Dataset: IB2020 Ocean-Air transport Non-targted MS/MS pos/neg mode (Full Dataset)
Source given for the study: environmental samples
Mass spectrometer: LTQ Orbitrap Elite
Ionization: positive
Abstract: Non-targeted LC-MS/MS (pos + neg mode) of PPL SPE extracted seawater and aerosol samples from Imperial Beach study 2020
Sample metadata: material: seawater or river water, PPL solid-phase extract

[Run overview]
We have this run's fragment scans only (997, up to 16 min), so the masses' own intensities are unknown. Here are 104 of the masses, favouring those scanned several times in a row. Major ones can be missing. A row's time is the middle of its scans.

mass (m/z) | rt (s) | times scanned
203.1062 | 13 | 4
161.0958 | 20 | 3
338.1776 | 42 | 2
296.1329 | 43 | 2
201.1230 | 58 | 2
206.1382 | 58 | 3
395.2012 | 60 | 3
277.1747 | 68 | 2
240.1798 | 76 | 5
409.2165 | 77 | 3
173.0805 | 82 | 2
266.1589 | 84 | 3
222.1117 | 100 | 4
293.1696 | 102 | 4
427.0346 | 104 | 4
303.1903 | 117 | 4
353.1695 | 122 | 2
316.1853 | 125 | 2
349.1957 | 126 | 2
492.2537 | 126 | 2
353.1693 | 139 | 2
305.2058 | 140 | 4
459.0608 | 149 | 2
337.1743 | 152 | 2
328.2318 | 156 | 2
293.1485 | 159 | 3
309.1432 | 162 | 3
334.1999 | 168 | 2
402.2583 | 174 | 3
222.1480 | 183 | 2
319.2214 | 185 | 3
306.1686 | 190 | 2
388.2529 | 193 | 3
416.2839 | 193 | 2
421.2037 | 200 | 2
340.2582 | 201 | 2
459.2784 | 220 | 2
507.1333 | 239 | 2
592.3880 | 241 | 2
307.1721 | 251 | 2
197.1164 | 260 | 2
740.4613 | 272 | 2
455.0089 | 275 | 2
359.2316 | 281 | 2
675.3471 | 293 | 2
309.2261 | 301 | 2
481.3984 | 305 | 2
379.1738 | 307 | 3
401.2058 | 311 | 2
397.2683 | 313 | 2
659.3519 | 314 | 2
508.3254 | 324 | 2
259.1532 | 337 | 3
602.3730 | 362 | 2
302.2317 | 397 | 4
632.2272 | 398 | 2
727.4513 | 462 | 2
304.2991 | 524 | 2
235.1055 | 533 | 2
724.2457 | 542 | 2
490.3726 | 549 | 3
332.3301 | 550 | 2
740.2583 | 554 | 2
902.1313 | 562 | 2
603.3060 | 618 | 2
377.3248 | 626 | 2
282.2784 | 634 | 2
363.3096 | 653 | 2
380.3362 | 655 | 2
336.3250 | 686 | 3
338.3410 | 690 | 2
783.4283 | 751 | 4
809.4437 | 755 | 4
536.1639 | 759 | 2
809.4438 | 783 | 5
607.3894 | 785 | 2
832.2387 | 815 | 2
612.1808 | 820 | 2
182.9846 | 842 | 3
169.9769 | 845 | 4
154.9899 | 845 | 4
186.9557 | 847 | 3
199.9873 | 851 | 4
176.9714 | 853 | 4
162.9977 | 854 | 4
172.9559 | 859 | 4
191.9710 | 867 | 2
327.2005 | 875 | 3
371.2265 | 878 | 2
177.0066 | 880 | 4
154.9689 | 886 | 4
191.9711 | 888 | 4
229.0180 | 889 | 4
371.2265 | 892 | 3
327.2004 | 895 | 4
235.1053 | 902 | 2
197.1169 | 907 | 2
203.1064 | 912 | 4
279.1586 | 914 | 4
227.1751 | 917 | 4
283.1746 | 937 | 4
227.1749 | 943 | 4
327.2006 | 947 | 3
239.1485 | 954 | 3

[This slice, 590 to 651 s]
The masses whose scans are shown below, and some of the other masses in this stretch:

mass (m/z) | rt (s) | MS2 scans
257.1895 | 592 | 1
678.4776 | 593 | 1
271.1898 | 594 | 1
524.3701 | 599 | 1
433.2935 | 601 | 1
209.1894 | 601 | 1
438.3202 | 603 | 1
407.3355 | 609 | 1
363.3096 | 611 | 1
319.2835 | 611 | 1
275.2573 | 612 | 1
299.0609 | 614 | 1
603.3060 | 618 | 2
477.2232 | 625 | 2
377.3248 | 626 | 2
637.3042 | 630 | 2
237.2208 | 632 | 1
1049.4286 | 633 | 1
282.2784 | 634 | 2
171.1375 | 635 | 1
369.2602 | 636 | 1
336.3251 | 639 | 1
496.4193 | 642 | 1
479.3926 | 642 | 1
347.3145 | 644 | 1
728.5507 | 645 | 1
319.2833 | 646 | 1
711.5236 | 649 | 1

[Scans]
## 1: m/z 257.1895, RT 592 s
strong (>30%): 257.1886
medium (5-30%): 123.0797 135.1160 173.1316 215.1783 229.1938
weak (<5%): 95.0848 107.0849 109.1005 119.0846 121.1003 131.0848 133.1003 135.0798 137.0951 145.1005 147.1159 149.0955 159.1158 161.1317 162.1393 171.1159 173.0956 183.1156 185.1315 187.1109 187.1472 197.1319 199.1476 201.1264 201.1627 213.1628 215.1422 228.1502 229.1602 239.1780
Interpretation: The ion is C18H25O+.
Peak assignments:
  m/z 95.0848 C7H11+
  m/z 107.0849 C8H11+
  m/z 109.1005 C8H13+
  m/z 119.0846 C9H11+
  m/z 121.1003 C9H13+
  m/z 123.0797 C8H11O+
  m/z 131.0848 C10H11+
  m/z 133.1003 C10H13+
  m/z 135.0798 C9H11O+
  m/z 135.1160 C10H15+
  m/z 137.0951 C9H13O+
  m/z 145.1005 C11H13+
  m/z 147.1159 C11H15+
  m/z 149.0955 C10H13O+
  m/z 159.1158 C12H15+
  m/z 161.1317 C12H17+
  m/z 171.1159 C13H15+
  m/z 173.0956 C12H13O+
  m/z 173.1316 C13H17+
  m/z 183.1156 C14H15+
  m/z 185.1315 C14H17+
  m/z 187.1109 C13H15O+
  m/z 187.1472 C14H19+
  m/z 197.1319 C15H17+
  m/z 199.1476 C15H19+
  m/z 201.1264 C14H17O+
  m/z 201.1627 C15H21+
  m/z 213.1628 C16H21+
  m/z 215.1422 C15H19O+
  m/z 215.1783 C16H23+
  m/z 229.1938 C17H25+
  m/z 239.1780 C18H23+
  m/z 257.1886 C18H25O+ (precursor)

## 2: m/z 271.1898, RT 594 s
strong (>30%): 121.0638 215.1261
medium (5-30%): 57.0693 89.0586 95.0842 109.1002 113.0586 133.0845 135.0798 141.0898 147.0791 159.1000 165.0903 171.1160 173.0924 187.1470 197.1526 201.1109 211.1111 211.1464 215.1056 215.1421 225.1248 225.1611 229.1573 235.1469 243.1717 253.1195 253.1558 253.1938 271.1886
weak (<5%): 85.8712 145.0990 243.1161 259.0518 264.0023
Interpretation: C15H27O4+; most likely C15H26O4 as [M+H]+. No structure assigned.
Peak assignments:
  m/z 57.0693 C4H9+
  m/z 95.0842 C7H11+
  m/z 109.1002 C8H13+
  m/z 113.0586 C6H9O2+
  m/z 121.0638 C8H9O+
  m/z 135.0798 C9H11O+
  m/z 141.0898 C8H13O2+
  m/z 147.0791 C10H11O+
  m/z 159.1000 C8H15O3+
  m/z 171.1160 C13H15+
  m/z 187.1470 C14H19+
  m/z 197.1526 C12H21O2+
  m/z 201.1109 C10H17O4+
  m/z 215.1261 C11H19O4+
  m/z 271.1886 C15H27O4+ (precursor)

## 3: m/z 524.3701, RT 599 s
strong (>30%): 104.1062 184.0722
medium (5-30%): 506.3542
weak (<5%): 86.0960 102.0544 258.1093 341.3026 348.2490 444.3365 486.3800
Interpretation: Level 3: LPC 18:0 | C26H54NO7P | [M+H]+.
Peak assignments:
  m/z 104.1062 C5H14NO+
  m/z 184.0722 C5H15NO4P+

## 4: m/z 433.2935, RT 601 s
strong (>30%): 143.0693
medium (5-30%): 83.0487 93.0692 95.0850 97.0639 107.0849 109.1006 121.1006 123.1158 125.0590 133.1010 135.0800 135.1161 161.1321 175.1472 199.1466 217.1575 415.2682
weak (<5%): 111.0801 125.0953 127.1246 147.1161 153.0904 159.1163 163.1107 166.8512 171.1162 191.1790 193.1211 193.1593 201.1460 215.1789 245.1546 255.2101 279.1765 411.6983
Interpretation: The ion is C26H41O5+.
Peak assignments:
  m/z 83.0487 C5H7O+
  m/z 93.0692 C7H9+
  m/z 95.0850 C7H11+
  m/z 97.0639 C6H9O+
  m/z 107.0849 C8H11+
  m/z 109.1006 C8H13+
  m/z 111.0801 C7H11O+
  m/z 121.1006 C9H13+
  m/z 123.1158 C9H15+
  m/z 125.0590 C7H9O2+
  m/z 133.1010 C10H13+
  m/z 135.0800 C9H11O+
  m/z 135.1161 C10H15+
  m/z 143.0693 C7H11O3+
  m/z 153.0904 C9H13O2+
  m/z 159.1163 C12H15+
  m/z 161.1321 C12H17+
  m/z 163.1107 C11H15O+
  m/z 175.1472 C13H19+
  m/z 199.1466 C15H19+
  m/z 217.1575 C15H21O+

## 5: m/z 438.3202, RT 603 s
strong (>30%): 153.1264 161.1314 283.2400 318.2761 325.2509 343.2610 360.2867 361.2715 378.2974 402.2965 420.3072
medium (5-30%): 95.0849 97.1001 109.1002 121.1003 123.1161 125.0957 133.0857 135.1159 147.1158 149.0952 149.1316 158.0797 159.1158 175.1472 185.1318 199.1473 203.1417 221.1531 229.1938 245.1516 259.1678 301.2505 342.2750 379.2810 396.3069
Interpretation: The ion is C25H44NO5+.
Peak assignments:
  m/z 95.0849 C7H11+
  m/z 97.1001 C7H13+
  m/z 109.1002 C8H13+
  m/z 121.1003 C9H13+
  m/z 123.1161 C9H15+
  m/z 125.0957 C8H13O+
  m/z 135.1159 C10H15+
  m/z 147.1158 C11H15+
  m/z 149.0952 C10H13O+
  m/z 149.1316 C11H17+
  m/z 153.1264 C10H17O+
  m/z 158.0797 C7H12NO3+
  m/z 159.1158 C12H15+
  m/z 161.1314 C12H17+
  m/z 175.1472 C13H19+
  m/z 185.1318 C14H17+
  m/z 199.1473 C15H19+
  m/z 203.1417 C14H19O+
  m/z 221.1531 C14H21O2+
  m/z 229.1938 C17H25+
  m/z 301.2505 C21H33O+
  m/z 318.2761 C21H36NO+
  m/z 325.2509 C23H33O+
  m/z 343.2610 C23H35O2+
  m/z 360.2867 C23H38NO2+
  m/z 361.2715 C23H37O3+
  m/z 378.2974 C23H40NO3+
  m/z 379.2810 C23H39O4+
  m/z 402.2965 C25H40NO3+
  m/z 420.3072 C25H42NO4+

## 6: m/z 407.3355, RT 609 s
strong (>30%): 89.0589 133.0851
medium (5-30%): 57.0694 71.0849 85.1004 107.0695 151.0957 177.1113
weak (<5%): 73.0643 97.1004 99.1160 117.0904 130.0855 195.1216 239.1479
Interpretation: Neutral formula C22H46O6 ([M+H]+); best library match Laureth-5, SMILES C(CO)OCCOCCOCCOCCOCCCCCCCCCCCC. Branching and double-bond position are not determined by this spectrum. Belongs to Organooxygen compounds.
Peak assignments:
  m/z 57.0694 C4H9+
  m/z 71.0849 C5H11+
  m/z 73.0643 C4H9O+
  m/z 85.1004 C6H13+
  m/z 97.1004 C7H13+
  m/z 99.1160 C7H15+
  m/z 117.0904 C6H13O2+
  m/z 151.0957 C6H15O4+
  m/z 195.1216 C8H19O5+
  m/z 239.1479 C10H23O6+

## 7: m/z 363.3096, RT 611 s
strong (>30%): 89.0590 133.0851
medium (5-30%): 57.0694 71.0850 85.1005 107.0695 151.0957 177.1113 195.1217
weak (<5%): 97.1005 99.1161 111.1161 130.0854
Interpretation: Neutral formula C20H42O5 ([M+H]+); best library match 3,6,9,12-Tetraoxatetracosan-1-ol, SMILES CCCCCCCCCCCCOCCOCCOCCOCCO. The spectrum does not place double bonds or branches.
Peak assignments:
  m/z 57.0694 C4H9+
  m/z 71.0850 C5H11+
  m/z 85.1005 C6H13+
  m/z 97.1005 C7H13+
  m/z 99.1161 C7H15+
  m/z 107.0695 C4H11O3+
  m/z 111.1161 C8H15+
  m/z 151.0957 C6H15O4+
  m/z 195.1217 C8H19O5+

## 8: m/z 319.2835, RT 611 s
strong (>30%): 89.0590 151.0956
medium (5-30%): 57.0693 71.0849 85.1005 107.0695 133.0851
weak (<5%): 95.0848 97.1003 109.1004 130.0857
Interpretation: [M+H]+, C18H38O4, CCCCCCCCCCCCOCCOCCOCCO, Triethylene Glycol Monododecyl Ether [level 2] Chain isomers are possible.
Peak assignments:
  m/z 57.0693 C4H9+
  m/z 71.0849 C5H11+
  m/z 85.1005 C6H13+
  m/z 97.1003 C7H13+
  m/z 107.0695 C4H11O3+
  m/z 151.0956 C6H15O4+

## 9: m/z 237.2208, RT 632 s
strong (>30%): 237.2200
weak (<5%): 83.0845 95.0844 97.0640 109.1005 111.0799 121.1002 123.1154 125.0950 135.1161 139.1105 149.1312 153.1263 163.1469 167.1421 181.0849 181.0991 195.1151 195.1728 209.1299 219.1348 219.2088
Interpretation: C16H29O+; most likely C16H28O as [M+H]+. No structure assigned.
Peak assignments:
  m/z 83.0845 C6H11+
  m/z 95.0844 C7H11+
  m/z 97.0640 C6H9O+
  m/z 109.1005 C8H13+
  m/z 111.0799 C7H11O+
  m/z 121.1002 C9H13+
  m/z 123.1154 C9H15+
  m/z 125.0950 C8H13O+
  m/z 135.1161 C10H15+
  m/z 139.1105 C9H15O+
  m/z 149.1312 C11H17+
  m/z 153.1263 C10H17O+
  m/z 163.1469 C12H19+
  m/z 167.1421 C11H19O+
  m/z 195.1728 C13H23O+
  m/z 219.2088 C16H27+
  m/z 237.2200 C16H29O+ (precursor)

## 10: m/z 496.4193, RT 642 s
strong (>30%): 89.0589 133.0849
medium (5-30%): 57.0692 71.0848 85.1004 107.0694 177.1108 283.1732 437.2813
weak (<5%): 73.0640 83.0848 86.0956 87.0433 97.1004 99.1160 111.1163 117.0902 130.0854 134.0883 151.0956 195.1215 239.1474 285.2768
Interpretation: C26H58NO7+; most likely C26H54O7 as [M+NH4]+. No structure assigned. Class: Organooxygen compounds.
Peak assignments:
  m/z 57.0692 C4H9+
  m/z 71.0848 C5H11+
  m/z 73.0640 C4H9O+
  m/z 85.1004 C6H13+
  m/z 97.1004 C7H13+
  m/z 107.0694 C4H11O3+
  m/z 195.1215 C8H19O5+
  m/z 283.1732 C12H27O7+
Possible structures for C26H54O7 [M+NH4]+ (probability):
  3,6,9,12,15,18-Hexaoxadotriacontan-1-ol, CCCCCCCCCCCCCCOCCOCCOCCOCCOCCOCCO (0.56)
  something else (0.44)

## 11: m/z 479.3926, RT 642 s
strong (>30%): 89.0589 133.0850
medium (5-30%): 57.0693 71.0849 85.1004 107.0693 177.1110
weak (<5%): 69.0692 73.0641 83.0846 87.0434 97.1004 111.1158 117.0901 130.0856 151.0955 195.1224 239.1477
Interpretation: Elutes with scan 10, and together they fit one molecule, C26H54O7, as [M+NH4]+ there and [M+H]+ here. Tentatively 3,6,9,12,15,18-Hexaoxadotriacontan-1-ol, CCCCCCCCCCCCCCOCCOCCOCCOCCOCCOCCO or a related isomer (C26H54O7, [M+H]+). Class: Organooxygen compounds.
Peak assignments:
  m/z 57.0693 C4H9+
  m/z 71.0849 C5H11+
  m/z 85.1004 C6H13+
  m/z 97.1004 C7H13+
  m/z 107.0693 C4H11O3+

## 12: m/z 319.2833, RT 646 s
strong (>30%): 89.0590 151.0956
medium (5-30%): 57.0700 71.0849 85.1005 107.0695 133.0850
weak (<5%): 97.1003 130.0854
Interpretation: Level 2: Triethylene Glycol Monododecyl Ether | C18H38O4 | [M+H]+ | OCCOCCOCCOCCCCCCCCCCCC Chain, branch and double-bond positions are not determined.
Peak assignments:
  m/z 57.0700 C4H9+
  m/z 71.0849 C5H11+
  m/z 85.1005 C6H13+
  m/z 97.1003 C7H13+
  m/z 107.0695 C4H11O3+
  m/z 151.0956 C6H15O4+

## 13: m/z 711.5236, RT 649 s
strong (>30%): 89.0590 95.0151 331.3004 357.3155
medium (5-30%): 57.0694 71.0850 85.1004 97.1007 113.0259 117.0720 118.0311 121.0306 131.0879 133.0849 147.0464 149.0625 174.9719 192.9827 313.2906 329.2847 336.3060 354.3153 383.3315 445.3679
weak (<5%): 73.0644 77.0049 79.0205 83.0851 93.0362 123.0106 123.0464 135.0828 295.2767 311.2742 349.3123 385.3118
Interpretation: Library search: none. Formula: undetermined. Low-mass fragments fit 133.0849 C6H13O3+, 97.1007 C7H13+, 89.0590 C4H9O2+, 85.1004 C6H13+, 71.0850 C5H11+, 57.0694 C4H9+. Possible markers: 89.0590 (polyethylene glycol unit).

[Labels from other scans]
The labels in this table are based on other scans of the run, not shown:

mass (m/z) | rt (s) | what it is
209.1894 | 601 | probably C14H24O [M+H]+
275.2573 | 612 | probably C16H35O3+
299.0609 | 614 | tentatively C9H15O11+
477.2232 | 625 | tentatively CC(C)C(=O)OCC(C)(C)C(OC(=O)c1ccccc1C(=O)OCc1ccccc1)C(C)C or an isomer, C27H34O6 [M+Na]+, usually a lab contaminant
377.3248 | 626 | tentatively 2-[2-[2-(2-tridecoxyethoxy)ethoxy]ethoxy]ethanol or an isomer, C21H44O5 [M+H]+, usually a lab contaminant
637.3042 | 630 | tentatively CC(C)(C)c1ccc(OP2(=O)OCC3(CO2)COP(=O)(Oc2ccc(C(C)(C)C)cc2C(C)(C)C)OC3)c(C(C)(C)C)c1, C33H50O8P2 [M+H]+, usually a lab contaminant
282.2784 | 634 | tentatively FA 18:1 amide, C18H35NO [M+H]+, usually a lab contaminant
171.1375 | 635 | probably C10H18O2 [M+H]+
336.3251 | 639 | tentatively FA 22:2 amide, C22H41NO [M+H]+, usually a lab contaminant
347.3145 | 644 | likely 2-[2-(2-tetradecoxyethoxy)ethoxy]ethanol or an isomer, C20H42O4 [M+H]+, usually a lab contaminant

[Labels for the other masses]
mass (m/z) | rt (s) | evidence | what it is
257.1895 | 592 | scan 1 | C18H25O+
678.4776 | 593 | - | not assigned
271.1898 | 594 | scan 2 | probably C15H26O4 [M+H]+
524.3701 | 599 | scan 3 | LPC 18:0, C26H54NO7P [M+H]+
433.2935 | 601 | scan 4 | C26H41O5+
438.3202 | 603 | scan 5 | C25H44NO5+
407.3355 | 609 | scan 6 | putatively Laureth-5 or an isomer, C22H46O6 [M+H]+, usually a lab contaminant
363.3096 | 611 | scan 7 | putatively 3,6,9,12-Tetraoxatetracosan-1-ol or an isomer, C20H42O5 [M+H]+, usually a lab contaminant
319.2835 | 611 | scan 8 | putatively Triethylene Glycol Monododecyl Ether or an isomer, C18H38O4 [M+H]+, usually a lab contaminant
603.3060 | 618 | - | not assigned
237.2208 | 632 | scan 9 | probably C16H28O [M+H]+
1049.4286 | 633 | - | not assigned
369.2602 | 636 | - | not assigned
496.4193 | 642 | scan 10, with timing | probably [M+NH4]+ of the molecule that gives 479.3926 (tentatively 3,6,9,12,15,18-Hexaoxadotriacontan-1-ol or an isomer), usually a lab contaminant
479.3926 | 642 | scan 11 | tentatively 3,6,9,12,15,18-Hexaoxadotriacontan-1-ol or an isomer, C26H54O7 [M+H]+, usually a lab contaminant
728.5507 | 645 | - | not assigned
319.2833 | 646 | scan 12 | putatively Triethylene Glycol Monododecyl Ether or an isomer, C18H38O4 [M+H]+, usually a lab contaminant
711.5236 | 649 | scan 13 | not assigned

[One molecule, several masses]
- At 642 s, 2 masses probably come from one molecule, tentatively 3,6,9,12,15,18-Hexaoxadotriacontan-1-ol or an isomer (C26H54O7), usually a lab contaminant: 479.3926 [M+H]+ and 496.4193 [M+NH4]+.